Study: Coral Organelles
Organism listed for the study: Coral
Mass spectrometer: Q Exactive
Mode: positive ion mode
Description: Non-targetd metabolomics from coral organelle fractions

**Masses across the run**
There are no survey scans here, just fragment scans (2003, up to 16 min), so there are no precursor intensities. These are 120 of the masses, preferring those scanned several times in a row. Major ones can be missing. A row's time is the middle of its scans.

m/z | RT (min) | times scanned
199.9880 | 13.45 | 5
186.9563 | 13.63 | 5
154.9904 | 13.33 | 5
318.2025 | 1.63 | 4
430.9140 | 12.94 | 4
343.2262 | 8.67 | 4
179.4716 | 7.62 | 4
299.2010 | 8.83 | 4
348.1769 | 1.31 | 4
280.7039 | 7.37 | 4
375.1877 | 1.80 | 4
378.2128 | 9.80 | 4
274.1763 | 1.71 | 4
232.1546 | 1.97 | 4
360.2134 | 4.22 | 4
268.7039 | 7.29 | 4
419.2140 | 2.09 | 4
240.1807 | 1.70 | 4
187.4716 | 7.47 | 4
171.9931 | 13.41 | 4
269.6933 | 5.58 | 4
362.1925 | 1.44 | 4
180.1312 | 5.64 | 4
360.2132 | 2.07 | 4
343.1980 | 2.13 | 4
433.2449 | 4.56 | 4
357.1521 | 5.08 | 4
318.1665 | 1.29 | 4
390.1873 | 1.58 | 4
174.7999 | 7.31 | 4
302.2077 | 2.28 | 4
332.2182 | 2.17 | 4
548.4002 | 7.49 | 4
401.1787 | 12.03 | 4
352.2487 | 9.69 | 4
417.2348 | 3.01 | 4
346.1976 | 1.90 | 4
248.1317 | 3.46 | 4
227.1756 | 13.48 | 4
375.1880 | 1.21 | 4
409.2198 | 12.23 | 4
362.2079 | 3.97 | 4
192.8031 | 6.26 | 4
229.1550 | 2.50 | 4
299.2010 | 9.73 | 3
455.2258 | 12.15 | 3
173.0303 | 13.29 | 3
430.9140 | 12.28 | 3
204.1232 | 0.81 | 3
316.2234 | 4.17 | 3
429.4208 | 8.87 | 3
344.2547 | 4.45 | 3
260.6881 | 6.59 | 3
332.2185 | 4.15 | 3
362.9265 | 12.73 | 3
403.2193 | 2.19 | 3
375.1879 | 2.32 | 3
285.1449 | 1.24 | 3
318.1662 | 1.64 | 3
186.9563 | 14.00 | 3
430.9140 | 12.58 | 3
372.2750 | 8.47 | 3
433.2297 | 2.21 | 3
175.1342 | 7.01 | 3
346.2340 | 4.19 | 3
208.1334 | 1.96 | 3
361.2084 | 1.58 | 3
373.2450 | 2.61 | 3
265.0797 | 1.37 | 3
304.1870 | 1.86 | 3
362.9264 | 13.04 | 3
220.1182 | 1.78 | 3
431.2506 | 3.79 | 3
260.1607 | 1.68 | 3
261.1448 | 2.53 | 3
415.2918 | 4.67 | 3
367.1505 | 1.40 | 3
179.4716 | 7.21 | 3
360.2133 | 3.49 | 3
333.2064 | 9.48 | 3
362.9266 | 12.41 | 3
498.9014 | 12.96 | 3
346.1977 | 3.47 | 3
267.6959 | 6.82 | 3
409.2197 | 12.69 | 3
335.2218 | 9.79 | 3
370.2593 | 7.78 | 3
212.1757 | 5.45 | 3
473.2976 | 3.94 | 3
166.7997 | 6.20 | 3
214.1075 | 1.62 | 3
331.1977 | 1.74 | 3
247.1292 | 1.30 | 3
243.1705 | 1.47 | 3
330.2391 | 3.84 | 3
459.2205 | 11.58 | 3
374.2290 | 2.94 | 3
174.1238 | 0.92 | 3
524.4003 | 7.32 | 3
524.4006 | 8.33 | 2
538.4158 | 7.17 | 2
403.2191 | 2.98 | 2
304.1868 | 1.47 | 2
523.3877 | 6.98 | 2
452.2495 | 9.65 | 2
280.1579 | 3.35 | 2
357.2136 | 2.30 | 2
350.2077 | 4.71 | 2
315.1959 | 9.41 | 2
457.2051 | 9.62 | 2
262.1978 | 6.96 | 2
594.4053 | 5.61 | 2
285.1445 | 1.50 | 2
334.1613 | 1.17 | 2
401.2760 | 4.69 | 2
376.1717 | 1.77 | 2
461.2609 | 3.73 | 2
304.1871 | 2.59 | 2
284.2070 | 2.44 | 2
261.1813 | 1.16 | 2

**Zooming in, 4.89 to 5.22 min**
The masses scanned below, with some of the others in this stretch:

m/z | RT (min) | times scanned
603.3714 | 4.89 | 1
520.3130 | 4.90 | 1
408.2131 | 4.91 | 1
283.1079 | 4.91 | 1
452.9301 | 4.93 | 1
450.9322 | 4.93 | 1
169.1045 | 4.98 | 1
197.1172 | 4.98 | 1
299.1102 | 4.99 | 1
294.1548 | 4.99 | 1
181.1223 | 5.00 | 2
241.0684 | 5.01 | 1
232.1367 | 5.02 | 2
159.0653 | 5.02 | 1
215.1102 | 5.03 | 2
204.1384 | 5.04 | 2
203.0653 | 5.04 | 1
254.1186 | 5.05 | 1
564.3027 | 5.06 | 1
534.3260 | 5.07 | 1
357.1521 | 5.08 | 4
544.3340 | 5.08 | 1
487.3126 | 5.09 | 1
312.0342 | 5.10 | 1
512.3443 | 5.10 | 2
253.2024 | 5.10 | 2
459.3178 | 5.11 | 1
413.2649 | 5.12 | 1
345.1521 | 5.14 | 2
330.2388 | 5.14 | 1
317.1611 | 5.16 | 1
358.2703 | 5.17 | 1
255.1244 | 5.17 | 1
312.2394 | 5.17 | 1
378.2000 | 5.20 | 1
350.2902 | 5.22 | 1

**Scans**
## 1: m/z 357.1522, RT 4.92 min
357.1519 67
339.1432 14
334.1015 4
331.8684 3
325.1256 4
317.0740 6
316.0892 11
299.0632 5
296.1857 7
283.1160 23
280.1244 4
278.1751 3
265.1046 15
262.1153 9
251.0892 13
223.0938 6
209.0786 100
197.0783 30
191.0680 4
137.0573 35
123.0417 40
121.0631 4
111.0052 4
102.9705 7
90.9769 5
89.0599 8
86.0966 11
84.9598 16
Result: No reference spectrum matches. Formula: undetermined. By mass alone: 89.0599 C4H9O2+, 86.0966 C5H12N+.

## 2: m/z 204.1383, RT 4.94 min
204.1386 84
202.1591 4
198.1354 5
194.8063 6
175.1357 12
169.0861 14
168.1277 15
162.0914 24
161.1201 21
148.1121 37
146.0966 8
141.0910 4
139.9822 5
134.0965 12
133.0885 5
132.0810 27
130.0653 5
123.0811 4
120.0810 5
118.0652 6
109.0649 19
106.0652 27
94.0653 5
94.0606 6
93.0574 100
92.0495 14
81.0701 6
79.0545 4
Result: Ion formula C13H18NO+; adduct and structure open. Likely class: Pyridines and derivatives.
Assigned peaks:
  204.1386 = C13H18NO+ (precursor)
  175.1357 = C12H17N+•
  162.0914 = C10H12NO+
  161.1201 = C11H15N+•
  148.1121 = C10H14N+
  146.0966 = C10H12N+
  134.0965 = C9H12N+
  132.0810 = C9H10N+
  130.0653 = C9H8N+
  123.0811 = C8H11O+
  120.0810 = C8H10N+
  118.0652 = C8H8N+
  109.0649 = C7H9O+
  106.0652 = C7H8N+
  94.0653 = C6H8N+
  93.0574 = C6H7N+•
  92.0495 = C6H6N+
  81.0701 = C6H9+
  79.0545 = C6H7+

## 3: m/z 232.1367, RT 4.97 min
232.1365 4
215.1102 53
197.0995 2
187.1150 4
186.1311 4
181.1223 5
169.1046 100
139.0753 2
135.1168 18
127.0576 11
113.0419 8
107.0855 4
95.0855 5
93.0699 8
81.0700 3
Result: Ion formula C11H22NO2S+; adduct and structure open.
Assigned peaks:
  232.1365 = C11H22NO2S+ (precursor)
  215.1102 = C11H19O2S+
  186.1311 = C10H20NS+
  181.1223 = C11H17O2+
  169.1046 = C10H17S+
  135.1168 = C10H15+
  127.0576 = C7H11S+
  113.0419 = C6H9S+
  107.0855 = C8H11+
  95.0855 = C7H11+
  93.0699 = C7H9+

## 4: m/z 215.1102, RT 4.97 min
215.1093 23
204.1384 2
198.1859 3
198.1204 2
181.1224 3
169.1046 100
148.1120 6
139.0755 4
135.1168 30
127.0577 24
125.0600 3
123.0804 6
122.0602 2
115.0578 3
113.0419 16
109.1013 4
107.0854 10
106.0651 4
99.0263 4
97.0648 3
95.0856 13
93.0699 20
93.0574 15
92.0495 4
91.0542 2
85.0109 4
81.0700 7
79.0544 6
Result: C11H19O2S+; most likely C11H18O2S as [M+H]+. No structure assigned.
Assigned peaks:
  215.1093 = C11H19O2S+ (precursor)
  169.1046 = C10H17S+
  139.0755 = C8H11O2+
  135.1168 = C10H15+
  127.0577 = C7H11S+
  123.0804 = C8H11O+
  113.0419 = C6H9S+
  109.1013 = C8H13+
  107.0854 = C8H11+
  95.0856 = C7H11+
  93.0699 = C7H9+
  81.0700 = C6H9+
  79.0544 = C6H7+

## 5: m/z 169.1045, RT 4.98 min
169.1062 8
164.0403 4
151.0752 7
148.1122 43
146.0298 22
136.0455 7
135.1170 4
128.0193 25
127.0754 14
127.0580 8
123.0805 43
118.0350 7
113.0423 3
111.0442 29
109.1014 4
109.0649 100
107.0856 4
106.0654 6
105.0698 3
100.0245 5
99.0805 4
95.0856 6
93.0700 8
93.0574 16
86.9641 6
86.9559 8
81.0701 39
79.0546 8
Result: Ion formula C10H17S+; adduct and structure open. May be an in-source fragment. Some main peaks are unassigned, so the spectrum may be mixed.

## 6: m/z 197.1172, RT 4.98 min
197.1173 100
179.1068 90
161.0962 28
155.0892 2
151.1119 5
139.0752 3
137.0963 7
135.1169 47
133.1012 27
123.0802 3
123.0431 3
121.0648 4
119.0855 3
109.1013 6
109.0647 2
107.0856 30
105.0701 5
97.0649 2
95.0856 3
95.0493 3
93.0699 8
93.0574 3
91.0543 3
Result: [M+H]+, C11H16O3, CC1(C)CC(O)CC2(C)OC(=O)C=C12, Loliolide [level 2] Isomers are not excluded.
Assigned peaks:
  197.1173 = C11H17O3+ (precursor)
  179.1068 = C11H15O2+
  161.0962 = C11H13O+
  151.1119 = C10H15O+
  137.0963 = C9H13O+
  135.1169 = C10H15+
  133.1012 = C10H13+
  123.0802 = C8H11O+
  121.0648 = C8H9O+
  119.0855 = C9H11+
  109.1013 = C8H13+
  109.0647 = C7H9O+
  107.0856 = C8H11+
  105.0701 = C8H9+
  95.0856 = C7H11+
  95.0493 = C6H7O+
  93.0699 = C7H9+
  91.0543 = C7H7+

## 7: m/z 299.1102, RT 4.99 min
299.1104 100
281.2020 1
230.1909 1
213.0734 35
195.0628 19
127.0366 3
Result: Likely 3R-[3R-(3R-Hydroxybutyryloxy)-butyryloxy)buteric acid, CC(O)CC(=O)OC(C)CC(=O)OC(C)CC(=O)O (C12H20O7, [M+Na]+).
Possible structures for C12H20O7 [M+Na]+ (probability):
  3R-[3R-(3R-Hydroxybutyryloxy)-butyryloxy)buteric acid, CC(O)CC(=O)OC(C)CC(=O)OC(C)CC(=O)O 71%
  other 29%
Assigned peaks:
  299.1104 = C12H20NaO7+ (precursor)
  213.0734 = C8H14NaO5+
  195.0628 = C8H12NaO4+
  127.0366 = C4H8NaO3+

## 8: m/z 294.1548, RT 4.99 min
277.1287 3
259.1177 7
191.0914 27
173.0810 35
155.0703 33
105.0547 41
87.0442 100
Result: Appears at about the same time as scan 7, and together they fit one molecule, C12H20O7, as [M+Na]+ there and [M+NH4]+ here. [M+NH4]+ of C12H20O7; best candidate, uncertain: 3R-[3R-(3R-Hydroxybutyryloxy)-butyryloxy)buteric acid, CC(O)CC(=O)OC(C)CC(=O)OC(C)CC(=O)O. Likely class: Carboxylic acids and derivatives.
Possible structures for C12H20O7 [M+NH4]+ (probability):
  3R-[3R-(3R-Hydroxybutyryloxy)-butyryloxy)buteric acid, CC(O)CC(=O)OC(C)CC(=O)OC(C)CC(=O)O 70%
  other 30%
Assigned peaks:
  259.1177 = C12H19O6+
  191.0914 = C8H15O5+
  173.0810 = C8H13O4+
  155.0703 = C8H11O3+
  105.0547 = C4H9O3+
  87.0442 = C4H7O2+

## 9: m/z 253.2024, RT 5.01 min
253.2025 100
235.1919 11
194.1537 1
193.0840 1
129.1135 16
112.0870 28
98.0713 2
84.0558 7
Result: Ion formula probably C13H25N4O+.
Assigned peaks:
  253.2025 = C13H25N4O+ (precursor)
  235.1919 = C13H23N4+
  129.1135 = C5H13N4+
  112.0870 = C5H10N3+
  98.0713 = C4H8N3+
  84.0558 = C3H6N3+

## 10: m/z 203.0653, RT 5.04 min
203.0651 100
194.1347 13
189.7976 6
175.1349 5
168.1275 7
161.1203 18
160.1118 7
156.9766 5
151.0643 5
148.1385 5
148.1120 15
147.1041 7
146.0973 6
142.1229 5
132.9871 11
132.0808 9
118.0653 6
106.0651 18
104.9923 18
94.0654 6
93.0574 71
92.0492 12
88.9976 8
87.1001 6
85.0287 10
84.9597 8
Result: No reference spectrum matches. Formula: undetermined. By mass alone: 118.0653 C8H8N+, 92.0492 C6H6N+, 85.0287 C4H5O2+.

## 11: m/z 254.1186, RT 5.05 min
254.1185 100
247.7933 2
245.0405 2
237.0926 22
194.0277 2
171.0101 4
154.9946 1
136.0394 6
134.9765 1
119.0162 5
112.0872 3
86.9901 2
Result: Ion formula C11H21NNaO2S+; adduct and structure open. Likely class: Carboxylic acids and derivatives. Another ion of the same compound would help confirm this.
Assigned peaks:
  254.1185 = C11H21NNaO2S+ (precursor)
  237.0926 = C11H18NaO2S+
  119.0162 = C4H7O2S+
  86.9901 = C3H3OS+

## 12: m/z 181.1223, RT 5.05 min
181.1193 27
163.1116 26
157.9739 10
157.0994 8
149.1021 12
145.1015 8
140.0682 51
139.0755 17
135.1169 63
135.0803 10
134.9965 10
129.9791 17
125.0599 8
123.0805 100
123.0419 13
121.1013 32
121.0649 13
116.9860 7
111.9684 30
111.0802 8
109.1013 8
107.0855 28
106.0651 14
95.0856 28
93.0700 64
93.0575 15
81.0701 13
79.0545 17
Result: C11H17O2+; most likely C11H16O2 as [M+H]+. No structure assigned.
Assigned peaks:
  163.1116 = C11H15O+
  145.1015 = C11H13+
  139.0755 = C8H11O2+
  135.1169 = C10H15+
  135.0803 = C9H11O+
  125.0599 = C7H9O2+
  123.0805 = C8H11O+
  121.1013 = C9H13+
  121.0649 = C8H9O+
  111.0802 = C7H11O+
  109.1013 = C8H13+
  107.0855 = C8H11+
  95.0856 = C7H11+
  93.0700 = C7H9+
  81.0701 = C6H9+
  79.0545 = C6H7+

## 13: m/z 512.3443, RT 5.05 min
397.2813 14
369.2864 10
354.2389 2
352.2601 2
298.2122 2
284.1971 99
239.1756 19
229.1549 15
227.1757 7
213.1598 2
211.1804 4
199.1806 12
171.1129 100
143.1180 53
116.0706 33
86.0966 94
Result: C25H46N5O6+; most likely C25H45N5O6 as [M+H]+. No structure assigned.
Assigned peaks:
  397.2813 = C20H37N4O4+
  369.2864 = C19H37N4O3+
  284.1971 = C14H26N3O3+
  239.1756 = C13H23N2O2+
  229.1549 = C11H21N2O3+
  227.1757 = C12H23N2O2+
  199.1806 = C11H23N2O+
  171.1129 = C8H15N2O2+
  143.1180 = C7H15N2O+
  116.0706 = C5H10NO2+
  86.0966 = C5H12N+

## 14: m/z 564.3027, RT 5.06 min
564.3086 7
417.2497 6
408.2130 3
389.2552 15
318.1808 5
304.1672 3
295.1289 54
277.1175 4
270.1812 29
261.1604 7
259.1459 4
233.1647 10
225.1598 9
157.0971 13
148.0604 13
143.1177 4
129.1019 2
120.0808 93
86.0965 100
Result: C27H42N5O8+; most likely C27H41N5O8 as [M+H]+. No structure assigned. Likely class: Polypeptides.
Assigned peaks:
  564.3086 = C27H42N5O8+ (precursor)
  389.2552 = C21H33N4O3+
  318.1808 = C17H24N3O3+
  295.1289 = C14H19N2O5+
  270.1812 = C13H24N3O3+
  261.1604 = C15H21N2O2+
  233.1647 = C14H21N2O+
  225.1598 = C12H21N2O2+
  157.0971 = C7H13N2O2+
  148.0604 = C5H10NO4+
  120.0808 = C8H10N+
  86.0965 = C5H12N+

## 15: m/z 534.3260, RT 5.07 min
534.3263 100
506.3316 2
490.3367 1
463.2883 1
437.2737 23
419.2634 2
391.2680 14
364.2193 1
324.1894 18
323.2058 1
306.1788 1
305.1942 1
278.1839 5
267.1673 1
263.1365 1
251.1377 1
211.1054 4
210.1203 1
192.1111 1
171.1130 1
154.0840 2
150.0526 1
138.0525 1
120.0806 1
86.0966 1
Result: Elutes with scan 13, and the two masses fit one molecule, C25H45N5O6, as [M+H]+ there and [M+Na]+ here. The ion is then C25H45N5NaO6+.
Assigned peaks:
  534.3263 = C25H45N5NaO6+ (precursor)
  506.3316 = C24H45N5NaO5+
  437.2737 = C20H38N4NaO5+
  419.2634 = C20H36N4NaO4+
  391.2680 = C19H36N4NaO3+
  324.1894 = C14H27N3NaO4+
  323.2058 = C14H28N4NaO3+
  306.1788 = C14H25N3NaO3+
  305.1942 = C14H26N4NaO2+
  278.1839 = C13H25N3NaO2+
  211.1054 = C8H16N2NaO3+
  154.0840 = C6H13NNaO2+
  86.0966 = C5H12N+

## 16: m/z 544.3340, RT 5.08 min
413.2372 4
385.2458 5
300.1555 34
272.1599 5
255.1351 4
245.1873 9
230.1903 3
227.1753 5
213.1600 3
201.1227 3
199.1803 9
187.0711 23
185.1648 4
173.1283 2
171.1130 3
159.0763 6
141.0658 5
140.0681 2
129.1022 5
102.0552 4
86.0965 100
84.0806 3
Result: C25H46N5O8+; most likely C25H45N5O8 as [M+H]+. No structure assigned. Likely class: Carboxylic acids and derivatives.
Assigned peaks:
  385.2458 = C18H33N4O5+
  300.1555 = C13H22N3O5+
  272.1599 = C12H22N3O4+
  227.1753 = C12H23N2O2+
  199.1803 = C11H23N2O+
  187.0711 = C7H11N2O4+
  159.0763 = C6H11N2O3+
  141.0658 = C6H9N2O2+
  129.1022 = C6H13N2O+
  86.0965 = C5H12N+

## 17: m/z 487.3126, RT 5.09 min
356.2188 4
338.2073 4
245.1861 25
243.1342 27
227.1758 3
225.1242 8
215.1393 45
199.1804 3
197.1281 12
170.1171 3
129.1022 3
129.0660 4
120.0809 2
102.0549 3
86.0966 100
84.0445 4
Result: C23H43N4O7+; most likely C23H42N4O7 as [M+H]+. No structure assigned.
Assigned peaks:
  245.1861 = C12H25N2O3+
  243.1342 = C11H19N2O4+
  225.1242 = C11H17N2O3+
  215.1393 = C10H19N2O3+
  197.1281 = C10H17N2O2+
  86.0966 = C5H12N+
  84.0445 = C4H6NO+

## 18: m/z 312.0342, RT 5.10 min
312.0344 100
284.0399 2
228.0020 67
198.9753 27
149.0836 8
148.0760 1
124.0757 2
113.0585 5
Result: C12H15BrN3O2+; most likely C12H14BrN3O2 as [M+H]+. No structure assigned.
Assigned peaks:
  312.0344 = C12H15BrN3O2+ (precursor)
  228.0020 = C9H11BrNO+
  198.9753 = C8H8BrO+
  149.0836 = C9H11NO+•

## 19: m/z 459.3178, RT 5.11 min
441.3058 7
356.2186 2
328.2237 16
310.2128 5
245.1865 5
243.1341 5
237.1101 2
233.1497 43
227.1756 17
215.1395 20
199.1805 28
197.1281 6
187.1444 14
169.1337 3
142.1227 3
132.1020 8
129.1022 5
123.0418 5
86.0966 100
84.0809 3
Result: C22H43N4O6+; most likely C22H42N4O6 as [M+H]+. No structure assigned. Likely class: Polypeptides.
Assigned peaks:
  328.2237 = C16H30N3O4+
  310.2128 = C16H28N3O3+
  245.1865 = C12H25N2O3+
  243.1341 = C11H19N2O4+
  233.1497 = C10H21N2O4+
  227.1756 = C12H23N2O2+
  215.1395 = C10H19N2O3+
  199.1805 = C11H23N2O+
  197.1281 = C10H17N2O2+
  187.1444 = C9H19N2O2+
  132.1020 = C6H14NO2+
  129.1022 = C6H13N2O+
  86.0966 = C5H12N+

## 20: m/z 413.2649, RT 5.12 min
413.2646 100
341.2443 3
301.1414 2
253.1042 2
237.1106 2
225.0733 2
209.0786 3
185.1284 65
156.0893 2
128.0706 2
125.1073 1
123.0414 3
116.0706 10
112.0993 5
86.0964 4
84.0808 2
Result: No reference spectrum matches. Candidate ion formulas, none certain: C21H37N2O6+, score 0.61. If right, neutral C21H36N2O6, [M+H]+. Assuming C21H37N2O6+: assigned product ions: 341.2443 C18H33N2O4+, 185.1284 C9H17N2O2+, 116.0706 C5H10NO2+, 86.0964 C5H12N+.

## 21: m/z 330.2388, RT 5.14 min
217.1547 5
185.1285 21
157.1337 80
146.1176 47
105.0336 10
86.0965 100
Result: C16H32N3O4+; most likely C16H31N3O4 as [M+H]+. No structure assigned. Likely class: Polypeptides.
Assigned peaks:
  217.1547 = C10H21N2O3+
  185.1285 = C9H17N2O2+
  157.1337 = C8H17N2O+
  146.1176 = C7H16NO2+
  105.0336 = C7H5O+
  86.0965 = C5H12N+

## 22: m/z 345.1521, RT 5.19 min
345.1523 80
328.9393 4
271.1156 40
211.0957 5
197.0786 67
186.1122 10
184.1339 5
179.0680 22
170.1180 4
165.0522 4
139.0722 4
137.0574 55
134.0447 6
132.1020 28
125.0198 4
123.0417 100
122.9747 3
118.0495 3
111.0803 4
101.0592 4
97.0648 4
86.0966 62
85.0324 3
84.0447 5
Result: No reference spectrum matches. Formula: undetermined. By mass alone: 132.1020 C6H14NO2+, 86.0966 C5H12N+.

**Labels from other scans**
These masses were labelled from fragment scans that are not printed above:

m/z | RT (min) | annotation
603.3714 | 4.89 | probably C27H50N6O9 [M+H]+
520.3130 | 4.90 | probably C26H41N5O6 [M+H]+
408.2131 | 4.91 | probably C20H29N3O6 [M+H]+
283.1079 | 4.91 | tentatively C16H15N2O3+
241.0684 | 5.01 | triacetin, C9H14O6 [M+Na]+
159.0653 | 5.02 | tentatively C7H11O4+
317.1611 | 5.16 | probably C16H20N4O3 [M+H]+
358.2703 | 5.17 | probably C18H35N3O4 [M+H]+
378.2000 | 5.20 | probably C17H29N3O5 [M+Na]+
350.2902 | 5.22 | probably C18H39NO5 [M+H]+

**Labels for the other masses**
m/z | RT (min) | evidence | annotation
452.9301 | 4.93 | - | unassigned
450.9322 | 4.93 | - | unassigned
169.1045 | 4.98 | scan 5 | probably C10H17S+ (the spectrum may be mixed)
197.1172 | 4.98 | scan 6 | putatively Loliolide, C11H16O3 [M+H]+
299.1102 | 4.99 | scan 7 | likely 3R-[3R-(3R-Hydroxybutyryloxy)-butyryloxy)buteric acid, C12H20O7 [M+Na]+
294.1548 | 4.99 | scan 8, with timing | probably [M+NH4]+ of the molecule that gives 299.1102 (C12H20O7)
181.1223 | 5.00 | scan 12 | probably C11H16O2 [M+H]+
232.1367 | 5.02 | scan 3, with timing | probably [M+NH4]+ of the molecule that gives 215.1102 (C11H18O2S)
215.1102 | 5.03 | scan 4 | probably C11H18O2S [M+H]+
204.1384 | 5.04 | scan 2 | C13H18NO+
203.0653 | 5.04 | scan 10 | unassigned
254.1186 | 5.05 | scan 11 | probably C11H21NNaO2S+
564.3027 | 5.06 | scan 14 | probably C27H41N5O8 [M+H]+
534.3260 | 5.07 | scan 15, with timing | probably [M+Na]+ of the molecule that gives 512.3443 (C25H45N5O6)
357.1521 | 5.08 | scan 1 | unassigned
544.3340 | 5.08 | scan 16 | probably C25H45N5O8 [M+H]+
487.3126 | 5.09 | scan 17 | probably C23H42N4O7 [M+H]+
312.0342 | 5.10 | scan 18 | probably C12H14BrN3O2 [M+H]+
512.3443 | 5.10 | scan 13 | probably C25H45N5O6 [M+H]+
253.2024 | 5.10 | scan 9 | tentatively C13H25N4O+
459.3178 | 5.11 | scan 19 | probably C22H42N4O6 [M+H]+
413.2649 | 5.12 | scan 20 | unassigned
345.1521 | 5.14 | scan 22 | unassigned
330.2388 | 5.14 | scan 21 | probably C16H31N3O4 [M+H]+
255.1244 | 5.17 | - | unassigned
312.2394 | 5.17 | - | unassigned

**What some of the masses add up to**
- At 4.99 min, 2 masses probably come from one molecule, likely 3R-[3R-(3R-Hydroxybutyryloxy)-butyryloxy)buteric acid (C12H20O7): 299.1102 [M+Na]+ and 294.1548 [M+NH4]+.
- At 5.03 min, 2 masses probably come from one molecule, C11H18O2S: 215.1102 [M+H]+ and 232.1367 [M+NH4]+.
- At 5.10 min, 2 masses probably come from one molecule, C25H45N5O6: 512.3443 [M+H]+ and 534.3260 [M+Na]+.